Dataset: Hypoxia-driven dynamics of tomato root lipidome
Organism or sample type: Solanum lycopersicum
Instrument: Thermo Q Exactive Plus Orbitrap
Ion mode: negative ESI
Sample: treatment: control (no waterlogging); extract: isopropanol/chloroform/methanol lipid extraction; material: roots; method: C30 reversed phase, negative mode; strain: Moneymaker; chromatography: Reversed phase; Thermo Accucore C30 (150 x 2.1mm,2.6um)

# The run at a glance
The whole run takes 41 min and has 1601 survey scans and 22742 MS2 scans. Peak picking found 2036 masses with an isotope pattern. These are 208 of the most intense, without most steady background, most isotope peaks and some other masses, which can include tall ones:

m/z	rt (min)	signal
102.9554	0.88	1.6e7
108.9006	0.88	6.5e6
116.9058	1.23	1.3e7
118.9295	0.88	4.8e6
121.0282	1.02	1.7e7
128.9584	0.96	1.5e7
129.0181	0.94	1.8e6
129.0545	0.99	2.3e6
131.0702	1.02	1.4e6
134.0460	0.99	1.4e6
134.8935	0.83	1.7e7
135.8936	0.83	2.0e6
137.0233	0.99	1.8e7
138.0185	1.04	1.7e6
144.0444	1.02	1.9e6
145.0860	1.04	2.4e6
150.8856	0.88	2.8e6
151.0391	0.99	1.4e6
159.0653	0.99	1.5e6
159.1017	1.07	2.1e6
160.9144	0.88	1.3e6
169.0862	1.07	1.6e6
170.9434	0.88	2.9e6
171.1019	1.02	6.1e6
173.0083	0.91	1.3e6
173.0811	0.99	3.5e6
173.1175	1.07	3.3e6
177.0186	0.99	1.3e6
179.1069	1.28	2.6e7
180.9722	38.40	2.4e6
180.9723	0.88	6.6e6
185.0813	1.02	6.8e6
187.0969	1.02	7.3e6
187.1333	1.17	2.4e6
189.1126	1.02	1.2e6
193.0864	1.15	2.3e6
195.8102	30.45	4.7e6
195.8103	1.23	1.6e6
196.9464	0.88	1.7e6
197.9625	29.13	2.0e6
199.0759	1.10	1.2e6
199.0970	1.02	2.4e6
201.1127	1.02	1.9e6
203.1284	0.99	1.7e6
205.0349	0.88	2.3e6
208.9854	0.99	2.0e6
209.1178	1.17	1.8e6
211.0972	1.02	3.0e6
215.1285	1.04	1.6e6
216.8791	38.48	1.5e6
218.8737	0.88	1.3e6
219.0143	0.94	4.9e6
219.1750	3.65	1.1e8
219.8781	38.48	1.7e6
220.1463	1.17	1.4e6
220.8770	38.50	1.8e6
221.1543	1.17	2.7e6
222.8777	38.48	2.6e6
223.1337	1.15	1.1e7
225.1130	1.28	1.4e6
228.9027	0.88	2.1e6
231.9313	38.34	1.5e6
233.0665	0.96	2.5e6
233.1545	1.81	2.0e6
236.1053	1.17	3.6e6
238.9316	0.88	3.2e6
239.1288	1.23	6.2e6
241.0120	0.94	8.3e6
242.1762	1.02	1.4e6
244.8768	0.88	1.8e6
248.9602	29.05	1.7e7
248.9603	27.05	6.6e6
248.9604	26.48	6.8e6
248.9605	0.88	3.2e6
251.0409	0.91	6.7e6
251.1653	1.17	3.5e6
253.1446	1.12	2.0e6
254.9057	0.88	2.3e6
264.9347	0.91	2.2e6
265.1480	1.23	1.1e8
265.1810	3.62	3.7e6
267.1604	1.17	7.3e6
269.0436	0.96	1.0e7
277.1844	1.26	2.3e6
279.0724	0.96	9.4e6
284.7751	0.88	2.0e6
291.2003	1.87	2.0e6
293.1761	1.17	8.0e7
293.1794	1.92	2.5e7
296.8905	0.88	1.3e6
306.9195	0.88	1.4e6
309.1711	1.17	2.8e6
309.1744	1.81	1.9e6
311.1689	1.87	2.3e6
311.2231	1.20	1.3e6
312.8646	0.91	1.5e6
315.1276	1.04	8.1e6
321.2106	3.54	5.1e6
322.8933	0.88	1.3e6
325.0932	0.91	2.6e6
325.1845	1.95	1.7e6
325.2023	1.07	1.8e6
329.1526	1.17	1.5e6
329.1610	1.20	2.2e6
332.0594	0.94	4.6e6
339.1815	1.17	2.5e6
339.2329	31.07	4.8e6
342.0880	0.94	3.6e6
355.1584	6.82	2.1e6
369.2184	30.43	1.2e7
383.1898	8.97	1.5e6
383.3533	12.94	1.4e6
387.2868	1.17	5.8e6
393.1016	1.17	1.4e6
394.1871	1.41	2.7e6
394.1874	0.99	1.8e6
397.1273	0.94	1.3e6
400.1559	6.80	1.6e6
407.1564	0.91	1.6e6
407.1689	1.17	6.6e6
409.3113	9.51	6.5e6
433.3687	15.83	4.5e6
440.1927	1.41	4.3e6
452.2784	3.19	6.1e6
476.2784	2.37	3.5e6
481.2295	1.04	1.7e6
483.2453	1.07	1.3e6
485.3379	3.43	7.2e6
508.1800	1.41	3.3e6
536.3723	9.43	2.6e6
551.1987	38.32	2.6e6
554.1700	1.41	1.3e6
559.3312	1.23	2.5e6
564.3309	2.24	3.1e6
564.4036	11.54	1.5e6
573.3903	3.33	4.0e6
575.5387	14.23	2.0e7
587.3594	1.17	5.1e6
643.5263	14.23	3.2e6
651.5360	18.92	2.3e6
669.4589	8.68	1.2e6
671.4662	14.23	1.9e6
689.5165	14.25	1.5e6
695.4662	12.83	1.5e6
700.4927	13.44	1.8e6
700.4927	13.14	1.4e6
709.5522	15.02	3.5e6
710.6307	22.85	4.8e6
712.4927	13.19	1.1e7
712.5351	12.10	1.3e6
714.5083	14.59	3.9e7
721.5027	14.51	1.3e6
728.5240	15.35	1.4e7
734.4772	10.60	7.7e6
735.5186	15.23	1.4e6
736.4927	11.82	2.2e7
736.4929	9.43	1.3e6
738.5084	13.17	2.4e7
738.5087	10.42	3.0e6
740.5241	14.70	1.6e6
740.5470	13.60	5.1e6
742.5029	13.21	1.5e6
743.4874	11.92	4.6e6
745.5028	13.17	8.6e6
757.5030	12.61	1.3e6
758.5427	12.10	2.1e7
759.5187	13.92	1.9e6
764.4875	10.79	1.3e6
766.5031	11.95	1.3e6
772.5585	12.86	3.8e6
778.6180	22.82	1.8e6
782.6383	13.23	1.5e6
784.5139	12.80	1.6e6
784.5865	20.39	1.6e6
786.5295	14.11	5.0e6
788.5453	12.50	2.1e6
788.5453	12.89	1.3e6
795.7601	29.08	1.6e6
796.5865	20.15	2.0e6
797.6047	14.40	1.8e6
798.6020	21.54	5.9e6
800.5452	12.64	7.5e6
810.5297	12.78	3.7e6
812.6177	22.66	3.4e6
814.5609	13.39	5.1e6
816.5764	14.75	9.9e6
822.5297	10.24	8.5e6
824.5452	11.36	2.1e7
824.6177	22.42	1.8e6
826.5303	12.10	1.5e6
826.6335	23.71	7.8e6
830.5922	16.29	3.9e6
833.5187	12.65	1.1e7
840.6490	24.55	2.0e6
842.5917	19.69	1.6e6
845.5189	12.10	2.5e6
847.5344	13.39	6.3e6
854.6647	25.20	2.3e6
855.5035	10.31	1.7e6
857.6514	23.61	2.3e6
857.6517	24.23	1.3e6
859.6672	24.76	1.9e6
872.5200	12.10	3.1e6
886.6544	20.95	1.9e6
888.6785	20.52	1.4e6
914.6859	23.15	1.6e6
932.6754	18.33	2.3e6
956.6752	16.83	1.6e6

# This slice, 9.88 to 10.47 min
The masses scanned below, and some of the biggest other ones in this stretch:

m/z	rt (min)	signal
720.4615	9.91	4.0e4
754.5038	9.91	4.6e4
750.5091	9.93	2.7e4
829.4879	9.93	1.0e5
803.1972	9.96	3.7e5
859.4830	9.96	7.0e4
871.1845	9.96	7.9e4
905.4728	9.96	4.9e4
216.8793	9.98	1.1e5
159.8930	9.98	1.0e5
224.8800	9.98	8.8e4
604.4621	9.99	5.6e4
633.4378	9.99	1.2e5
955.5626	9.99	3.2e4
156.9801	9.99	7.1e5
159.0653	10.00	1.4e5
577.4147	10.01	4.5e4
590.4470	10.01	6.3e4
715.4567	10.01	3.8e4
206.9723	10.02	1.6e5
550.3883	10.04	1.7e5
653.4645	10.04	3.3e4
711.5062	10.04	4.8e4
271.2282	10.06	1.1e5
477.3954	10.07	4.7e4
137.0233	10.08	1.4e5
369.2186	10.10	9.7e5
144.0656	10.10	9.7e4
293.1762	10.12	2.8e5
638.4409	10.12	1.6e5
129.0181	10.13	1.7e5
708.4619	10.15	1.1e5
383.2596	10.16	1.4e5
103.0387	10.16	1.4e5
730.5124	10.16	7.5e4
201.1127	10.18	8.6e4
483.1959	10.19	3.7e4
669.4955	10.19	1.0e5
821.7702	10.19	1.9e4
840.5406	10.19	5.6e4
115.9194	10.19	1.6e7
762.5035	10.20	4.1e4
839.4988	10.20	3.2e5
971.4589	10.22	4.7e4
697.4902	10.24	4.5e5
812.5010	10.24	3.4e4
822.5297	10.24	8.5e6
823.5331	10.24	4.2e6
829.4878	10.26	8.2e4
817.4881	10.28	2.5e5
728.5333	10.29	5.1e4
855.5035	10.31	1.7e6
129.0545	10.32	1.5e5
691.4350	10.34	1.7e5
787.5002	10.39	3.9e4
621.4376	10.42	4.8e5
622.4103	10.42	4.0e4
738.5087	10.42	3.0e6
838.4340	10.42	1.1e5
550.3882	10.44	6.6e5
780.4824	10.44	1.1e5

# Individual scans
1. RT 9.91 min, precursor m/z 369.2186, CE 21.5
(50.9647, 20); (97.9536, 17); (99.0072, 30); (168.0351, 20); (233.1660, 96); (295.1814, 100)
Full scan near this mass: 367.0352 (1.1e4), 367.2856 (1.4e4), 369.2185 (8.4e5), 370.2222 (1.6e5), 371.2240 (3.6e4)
Ion formula probably C22H29N2O3-. This scan alone may not settle the call. Confidence 0.83.
Annotated peaks: 233.1660 C14H21N2O- (loss of C8H8O2) | 295.1814 C19H23N2O- (loss of C3H6O2)

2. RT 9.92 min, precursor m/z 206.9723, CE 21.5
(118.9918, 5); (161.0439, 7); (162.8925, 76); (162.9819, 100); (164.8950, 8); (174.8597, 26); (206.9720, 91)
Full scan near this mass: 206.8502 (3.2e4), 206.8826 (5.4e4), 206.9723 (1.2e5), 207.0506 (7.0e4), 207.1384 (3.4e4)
Reads as inorganic or metal-containing ion. Confidence 0.80. The spectrum may be mixed.

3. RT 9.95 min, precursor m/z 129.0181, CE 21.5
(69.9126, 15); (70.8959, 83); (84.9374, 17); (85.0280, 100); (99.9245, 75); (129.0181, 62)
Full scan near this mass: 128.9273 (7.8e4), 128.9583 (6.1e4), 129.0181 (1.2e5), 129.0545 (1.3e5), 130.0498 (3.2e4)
Reads as inorganic or metal-containing ion. Confidence 0.65. The spectrum may be mixed.

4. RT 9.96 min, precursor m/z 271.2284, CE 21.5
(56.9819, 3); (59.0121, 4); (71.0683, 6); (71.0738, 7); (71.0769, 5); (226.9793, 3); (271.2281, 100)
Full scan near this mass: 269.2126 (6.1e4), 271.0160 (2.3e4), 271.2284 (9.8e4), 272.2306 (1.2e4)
Ion formula probably C16H31O3-. This scan alone may not settle the call.

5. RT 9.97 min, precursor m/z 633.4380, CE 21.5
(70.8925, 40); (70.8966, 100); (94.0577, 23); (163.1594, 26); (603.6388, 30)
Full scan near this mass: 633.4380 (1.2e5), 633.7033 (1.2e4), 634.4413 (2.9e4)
Ion formula probably C37H61O8-. This scan alone may not settle the call. Some main peaks are unassigned, so the spectrum may be mixed.

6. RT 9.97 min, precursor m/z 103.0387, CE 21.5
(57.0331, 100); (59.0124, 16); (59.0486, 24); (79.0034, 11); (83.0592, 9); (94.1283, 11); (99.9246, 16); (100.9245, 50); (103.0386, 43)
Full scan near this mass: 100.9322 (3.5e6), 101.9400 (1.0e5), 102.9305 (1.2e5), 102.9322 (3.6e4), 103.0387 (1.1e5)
Mass differences fit CH2O2 to 57.0331. The spectrum may be mixed.

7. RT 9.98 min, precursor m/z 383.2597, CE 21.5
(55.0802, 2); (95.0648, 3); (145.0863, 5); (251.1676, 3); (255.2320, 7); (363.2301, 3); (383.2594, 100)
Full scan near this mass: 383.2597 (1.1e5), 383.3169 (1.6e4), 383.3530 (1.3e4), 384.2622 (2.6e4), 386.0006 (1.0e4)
Ion formula probably C25H35O3-. This scan alone may not settle the call.

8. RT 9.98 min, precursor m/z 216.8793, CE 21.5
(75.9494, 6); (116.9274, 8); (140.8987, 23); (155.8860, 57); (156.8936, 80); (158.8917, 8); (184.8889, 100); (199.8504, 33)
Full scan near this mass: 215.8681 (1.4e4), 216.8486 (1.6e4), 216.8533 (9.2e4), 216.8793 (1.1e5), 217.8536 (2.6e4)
Reads as inorganic or metal-containing ion. Confidence 0.80. The spectrum may be mixed.

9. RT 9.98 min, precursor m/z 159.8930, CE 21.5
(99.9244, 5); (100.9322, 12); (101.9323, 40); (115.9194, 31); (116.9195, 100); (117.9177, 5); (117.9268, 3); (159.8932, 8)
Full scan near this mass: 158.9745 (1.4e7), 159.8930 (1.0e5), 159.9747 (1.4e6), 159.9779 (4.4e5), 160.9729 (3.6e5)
Reads as inorganic or metal-containing ion. Confidence 0.80. The spectrum may be mixed.

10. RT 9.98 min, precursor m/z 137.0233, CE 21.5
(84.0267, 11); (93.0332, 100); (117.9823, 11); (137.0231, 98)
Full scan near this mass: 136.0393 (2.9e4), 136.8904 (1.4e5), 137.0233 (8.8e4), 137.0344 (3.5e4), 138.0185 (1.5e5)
Reads as inorganic or metal-containing ion. This scan alone may not settle the call. Confidence 0.78. The spectrum may be mixed.

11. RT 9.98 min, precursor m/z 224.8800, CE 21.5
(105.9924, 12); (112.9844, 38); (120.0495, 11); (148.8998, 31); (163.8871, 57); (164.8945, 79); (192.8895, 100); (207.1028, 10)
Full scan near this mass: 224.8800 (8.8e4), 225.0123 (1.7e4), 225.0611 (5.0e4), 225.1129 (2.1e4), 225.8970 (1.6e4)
Reads as inorganic or metal-containing ion. Confidence 0.80.

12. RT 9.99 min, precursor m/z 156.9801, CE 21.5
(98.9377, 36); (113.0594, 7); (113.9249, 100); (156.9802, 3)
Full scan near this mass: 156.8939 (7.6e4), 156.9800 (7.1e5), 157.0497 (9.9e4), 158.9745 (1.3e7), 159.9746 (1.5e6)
Reads as inorganic or metal-containing ion. Confidence 0.80.

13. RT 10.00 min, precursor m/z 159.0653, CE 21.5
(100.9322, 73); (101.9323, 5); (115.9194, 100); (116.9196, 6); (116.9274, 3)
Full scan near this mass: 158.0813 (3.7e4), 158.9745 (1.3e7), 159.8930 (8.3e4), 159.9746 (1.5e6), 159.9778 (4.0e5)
Reads as inorganic or metal-containing ion. Confidence 0.80. The spectrum may be mixed.

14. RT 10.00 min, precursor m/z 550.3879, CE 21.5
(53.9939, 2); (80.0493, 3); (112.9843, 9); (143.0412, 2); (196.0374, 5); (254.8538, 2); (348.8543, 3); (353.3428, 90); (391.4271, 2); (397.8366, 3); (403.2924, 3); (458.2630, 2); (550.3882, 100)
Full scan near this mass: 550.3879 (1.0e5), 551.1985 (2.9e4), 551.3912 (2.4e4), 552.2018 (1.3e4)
Level 3: LPE 23:0 | C28H58NO7P | [M-H]-.
Annotated peaks: 196.0374 C5H11NO5P- | 353.3428 C23H45O2- (loss of C5H12NO5P) | 550.3882 precursor

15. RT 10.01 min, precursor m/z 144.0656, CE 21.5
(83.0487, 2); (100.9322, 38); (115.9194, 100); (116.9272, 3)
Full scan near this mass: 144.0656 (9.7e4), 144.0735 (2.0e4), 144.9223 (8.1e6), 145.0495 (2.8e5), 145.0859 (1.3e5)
Reads as inorganic or metal-containing ion. Confidence 0.80.

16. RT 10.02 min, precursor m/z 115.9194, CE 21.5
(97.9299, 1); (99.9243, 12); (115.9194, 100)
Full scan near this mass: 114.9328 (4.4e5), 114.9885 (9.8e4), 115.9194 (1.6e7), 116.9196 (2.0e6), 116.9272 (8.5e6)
Reads as inorganic or metal-containing ion. This scan alone may not settle the call. Confidence 0.78.

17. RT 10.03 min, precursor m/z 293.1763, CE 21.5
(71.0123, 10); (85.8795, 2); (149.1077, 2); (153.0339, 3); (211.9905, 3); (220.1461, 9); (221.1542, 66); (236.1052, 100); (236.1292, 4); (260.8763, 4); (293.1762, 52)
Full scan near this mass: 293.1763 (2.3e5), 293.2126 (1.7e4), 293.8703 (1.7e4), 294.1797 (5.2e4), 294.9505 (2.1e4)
C17H25O4-; most likely C17H26O4 as [M-H]-. No structure assigned. Confidence 0.99.
Ranked candidates for C17H26O4 [M-H]-: 37% CC(C)(C)C1=CC(O)(CCC(=O)O)C=C(C(C)(C)C)C1=O | 4% CCOC(=O)C1=CC(O)(C(C)(C)C)C(=O)C(C(C)(C)C)=C1 | 4% (3,5-ditert-butyl-4-hydroxyphenyl) 3-hydroxypropanoate, CC(C)(C)c1cc(OC(=O)CCO)cc(C(C)(C)C)c1O | 55% not listed
Annotated peaks: 221.1542 C14H21O2- (loss of C3H4O2) | 236.1052 C13H16O4-• | 293.1762 precursor

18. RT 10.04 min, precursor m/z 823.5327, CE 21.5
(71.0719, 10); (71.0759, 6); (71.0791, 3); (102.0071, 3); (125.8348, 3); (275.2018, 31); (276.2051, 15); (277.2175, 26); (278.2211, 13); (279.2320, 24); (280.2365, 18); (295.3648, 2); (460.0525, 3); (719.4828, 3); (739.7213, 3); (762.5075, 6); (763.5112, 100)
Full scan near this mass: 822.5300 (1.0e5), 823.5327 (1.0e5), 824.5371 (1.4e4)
Composition C45H77NO10P-; not identified further. The selected precursor is its M+1 isotope peak.

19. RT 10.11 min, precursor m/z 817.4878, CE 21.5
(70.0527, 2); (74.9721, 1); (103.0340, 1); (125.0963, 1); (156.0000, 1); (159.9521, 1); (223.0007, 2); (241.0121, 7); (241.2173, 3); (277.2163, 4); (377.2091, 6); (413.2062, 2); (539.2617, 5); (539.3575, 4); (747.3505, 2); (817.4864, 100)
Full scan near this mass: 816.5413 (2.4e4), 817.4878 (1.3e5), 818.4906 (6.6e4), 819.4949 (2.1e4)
Lipid: PI 15:0_18:3 (C42H75O13P, [M-H]-).
Annotated peaks: 125.0963 C8H13O- | 223.0007 C6H8O7P- | 241.0121 C6H10O8P- | 241.2173 C15H29O2- | 277.2163 C18H29O2- | 377.2091 C18H34O6P- | 539.2617 C24H44O11P- | 539.3575 C30H51O8- | 817.4864 precursor

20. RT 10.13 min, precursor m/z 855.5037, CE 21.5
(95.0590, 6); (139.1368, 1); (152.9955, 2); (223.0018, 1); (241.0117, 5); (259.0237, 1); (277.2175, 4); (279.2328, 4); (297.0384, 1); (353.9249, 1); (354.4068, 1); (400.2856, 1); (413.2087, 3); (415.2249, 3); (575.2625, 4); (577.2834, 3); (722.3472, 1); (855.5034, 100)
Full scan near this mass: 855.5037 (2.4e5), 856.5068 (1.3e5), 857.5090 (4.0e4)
[M-H]- of PI 18:2_18:3, C45H77O13P (rule-based lipid annotation).
Annotated peaks: 152.9955 C3H6O5P- | 223.0018 C6H8O7P- | 241.0117 C6H10O8P- | 277.2175 C18H29O2- | 279.2328 C18H31O2- | 297.0384 C9H14O9P- | 413.2087 C21H34O6P- | 415.2249 C21H36O6P- | 575.2625 C27H44O11P- | 855.5034 precursor

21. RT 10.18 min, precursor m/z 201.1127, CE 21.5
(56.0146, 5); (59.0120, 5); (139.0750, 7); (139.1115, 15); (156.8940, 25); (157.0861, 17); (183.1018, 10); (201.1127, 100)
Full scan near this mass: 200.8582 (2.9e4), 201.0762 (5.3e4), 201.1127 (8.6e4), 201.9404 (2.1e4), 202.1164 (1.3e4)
Composition C10H17O4-; not identified further. The spectrum may be mixed.

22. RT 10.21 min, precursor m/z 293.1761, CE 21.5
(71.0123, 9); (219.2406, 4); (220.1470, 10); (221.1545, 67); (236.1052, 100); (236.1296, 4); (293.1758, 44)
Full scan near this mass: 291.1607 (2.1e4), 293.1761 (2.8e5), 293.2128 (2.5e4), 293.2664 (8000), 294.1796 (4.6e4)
Composition C17H25O4-; not identified further. Confidence 1.00.
Annotated peaks: 221.1545 C14H21O2- (loss of C3H4O2) | 236.1052 C13H16O4-• | 293.1758 precursor

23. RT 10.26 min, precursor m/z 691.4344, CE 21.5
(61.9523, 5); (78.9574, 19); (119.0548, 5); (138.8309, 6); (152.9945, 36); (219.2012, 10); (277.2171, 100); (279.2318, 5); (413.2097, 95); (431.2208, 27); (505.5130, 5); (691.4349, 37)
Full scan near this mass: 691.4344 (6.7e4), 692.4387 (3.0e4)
The fragments point to phosphatidic acid: PA 18:3_18:3, C39H65O8P, [M-H]-. Chain lengths come from the fragments; sn-positions and double-bond positions are open.
Annotated peaks: 277.2171 C18H29O2- | 413.2097 C21H34O6P- | 431.2208 C21H36O7P- | 691.4349 precursor

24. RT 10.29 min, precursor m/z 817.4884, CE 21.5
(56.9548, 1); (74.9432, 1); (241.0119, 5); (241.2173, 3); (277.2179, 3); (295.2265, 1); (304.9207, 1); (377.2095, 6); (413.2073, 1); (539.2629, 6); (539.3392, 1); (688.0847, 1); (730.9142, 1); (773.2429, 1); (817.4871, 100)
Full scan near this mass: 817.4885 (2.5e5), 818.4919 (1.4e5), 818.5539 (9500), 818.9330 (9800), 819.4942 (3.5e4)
phosphatidylinositol; PI 15:0_18:3; C42H75O13P; [M-H]-.
Annotated peaks: 241.0119 C6H10O8P- | 241.2173 C15H29O2- | 277.2179 C18H29O2- | 377.2095 C18H34O6P- | 539.2629 C24H44O11P- | 817.4871 precursor

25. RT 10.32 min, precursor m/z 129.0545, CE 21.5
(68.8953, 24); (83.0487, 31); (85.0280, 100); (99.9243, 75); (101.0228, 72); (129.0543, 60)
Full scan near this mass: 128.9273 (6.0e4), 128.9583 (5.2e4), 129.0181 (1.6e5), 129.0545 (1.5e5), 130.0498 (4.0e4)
Mass differences fit C2H4 to 101.0228, CH2O2 to 83.0487. The spectrum may be mixed.

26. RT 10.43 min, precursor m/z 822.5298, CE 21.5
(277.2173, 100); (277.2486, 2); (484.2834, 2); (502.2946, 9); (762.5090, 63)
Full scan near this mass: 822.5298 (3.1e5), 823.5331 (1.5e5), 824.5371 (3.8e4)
phosphatidylcholine; PC 18:3_18:3; C44H76NO8P; [M+HCOO]-.
Annotated peaks: 277.2173 C18H29O2- | 502.2946 C25H45NO7P- | 762.5090 C43H73NO8P- (loss of C2H4O2)

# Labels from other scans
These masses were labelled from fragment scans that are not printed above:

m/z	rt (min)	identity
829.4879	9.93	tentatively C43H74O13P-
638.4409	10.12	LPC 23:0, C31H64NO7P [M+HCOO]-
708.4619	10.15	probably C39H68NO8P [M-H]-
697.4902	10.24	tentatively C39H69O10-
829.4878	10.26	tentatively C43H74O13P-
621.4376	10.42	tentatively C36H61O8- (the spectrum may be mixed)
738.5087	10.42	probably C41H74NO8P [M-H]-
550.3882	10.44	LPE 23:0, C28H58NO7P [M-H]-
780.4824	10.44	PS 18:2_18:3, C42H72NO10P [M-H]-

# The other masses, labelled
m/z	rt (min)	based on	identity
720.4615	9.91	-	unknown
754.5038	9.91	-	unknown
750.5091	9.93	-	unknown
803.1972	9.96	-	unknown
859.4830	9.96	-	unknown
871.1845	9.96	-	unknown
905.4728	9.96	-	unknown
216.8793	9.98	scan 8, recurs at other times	probably an inorganic or metal-containing ion (perhaps background, or a peak's tail)
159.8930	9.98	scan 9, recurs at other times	probably an inorganic or metal-containing ion (perhaps background, or a peak's tail)
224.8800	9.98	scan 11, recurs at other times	probably an inorganic or metal-containing ion (perhaps background, or a peak's tail)
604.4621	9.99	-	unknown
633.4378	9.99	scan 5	tentatively C37H61O8- (the spectrum may be mixed)
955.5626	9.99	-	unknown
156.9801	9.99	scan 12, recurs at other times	probably an inorganic or metal-containing ion (perhaps background, or a peak's tail)
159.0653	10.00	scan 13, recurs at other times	probably an inorganic or metal-containing ion (perhaps background, or a peak's tail)
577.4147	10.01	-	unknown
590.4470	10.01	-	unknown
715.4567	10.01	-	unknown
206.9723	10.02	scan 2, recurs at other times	probably an inorganic or metal-containing ion (perhaps background, or a peak's tail)
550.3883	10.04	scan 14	LPE 23:0, C28H58NO7P [M-H]-
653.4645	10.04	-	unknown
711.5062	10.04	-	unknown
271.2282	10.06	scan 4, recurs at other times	tentatively C16H31O3- (perhaps background, or a peak's tail)
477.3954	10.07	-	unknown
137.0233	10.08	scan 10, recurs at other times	probably an inorganic or metal-containing ion (perhaps background, or a peak's tail)
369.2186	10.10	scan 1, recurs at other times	tentatively C22H29N2O3- (perhaps background, or a peak's tail)
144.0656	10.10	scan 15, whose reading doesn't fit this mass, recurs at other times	unknown (perhaps background, or a peak's tail)
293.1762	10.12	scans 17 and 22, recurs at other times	probably C17H26O4 [M-H]- (perhaps background, or a peak's tail)
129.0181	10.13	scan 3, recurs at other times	probably an inorganic or metal-containing ion (perhaps background, or a peak's tail)
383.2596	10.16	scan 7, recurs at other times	tentatively C25H35O3- (perhaps background, or a peak's tail)
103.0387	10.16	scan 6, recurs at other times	unknown (perhaps background, or a peak's tail)
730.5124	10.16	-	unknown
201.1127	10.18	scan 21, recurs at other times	probably C10H17O4- (the spectrum may be mixed) (perhaps background, or a peak's tail)
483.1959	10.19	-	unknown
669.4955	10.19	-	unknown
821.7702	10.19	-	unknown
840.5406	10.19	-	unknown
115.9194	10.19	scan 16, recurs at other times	probably an inorganic or metal-containing ion (perhaps background, or a peak's tail)
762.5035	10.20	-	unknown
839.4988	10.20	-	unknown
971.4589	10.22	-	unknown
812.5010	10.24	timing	probably [M+Cl]- of the molecule that gives 822.5297 (PC 18:3_18:3)
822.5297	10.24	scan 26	PC 18:3_18:3, C44H76NO8P [M+HCOO]-
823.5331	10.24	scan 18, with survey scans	probably an isotope peak of 822.5297
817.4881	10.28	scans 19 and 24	PI 15:0_18:3, C42H75O13P [M-H]-
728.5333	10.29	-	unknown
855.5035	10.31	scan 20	PI 18:2_18:3, C45H77O13P [M-H]-
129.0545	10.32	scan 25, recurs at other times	unknown (perhaps background, or a peak's tail)
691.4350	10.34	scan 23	PA 18:3_18:3, C39H65O8P [M-H]-
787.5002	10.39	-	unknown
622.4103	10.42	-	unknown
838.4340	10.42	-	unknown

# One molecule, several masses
- At 10.24 min, 2 masses probably come from one molecule, PC 18:3_18:3 (C44H76NO8P): 822.5297 [M+HCOO]- and 812.5010 [M+Cl]-.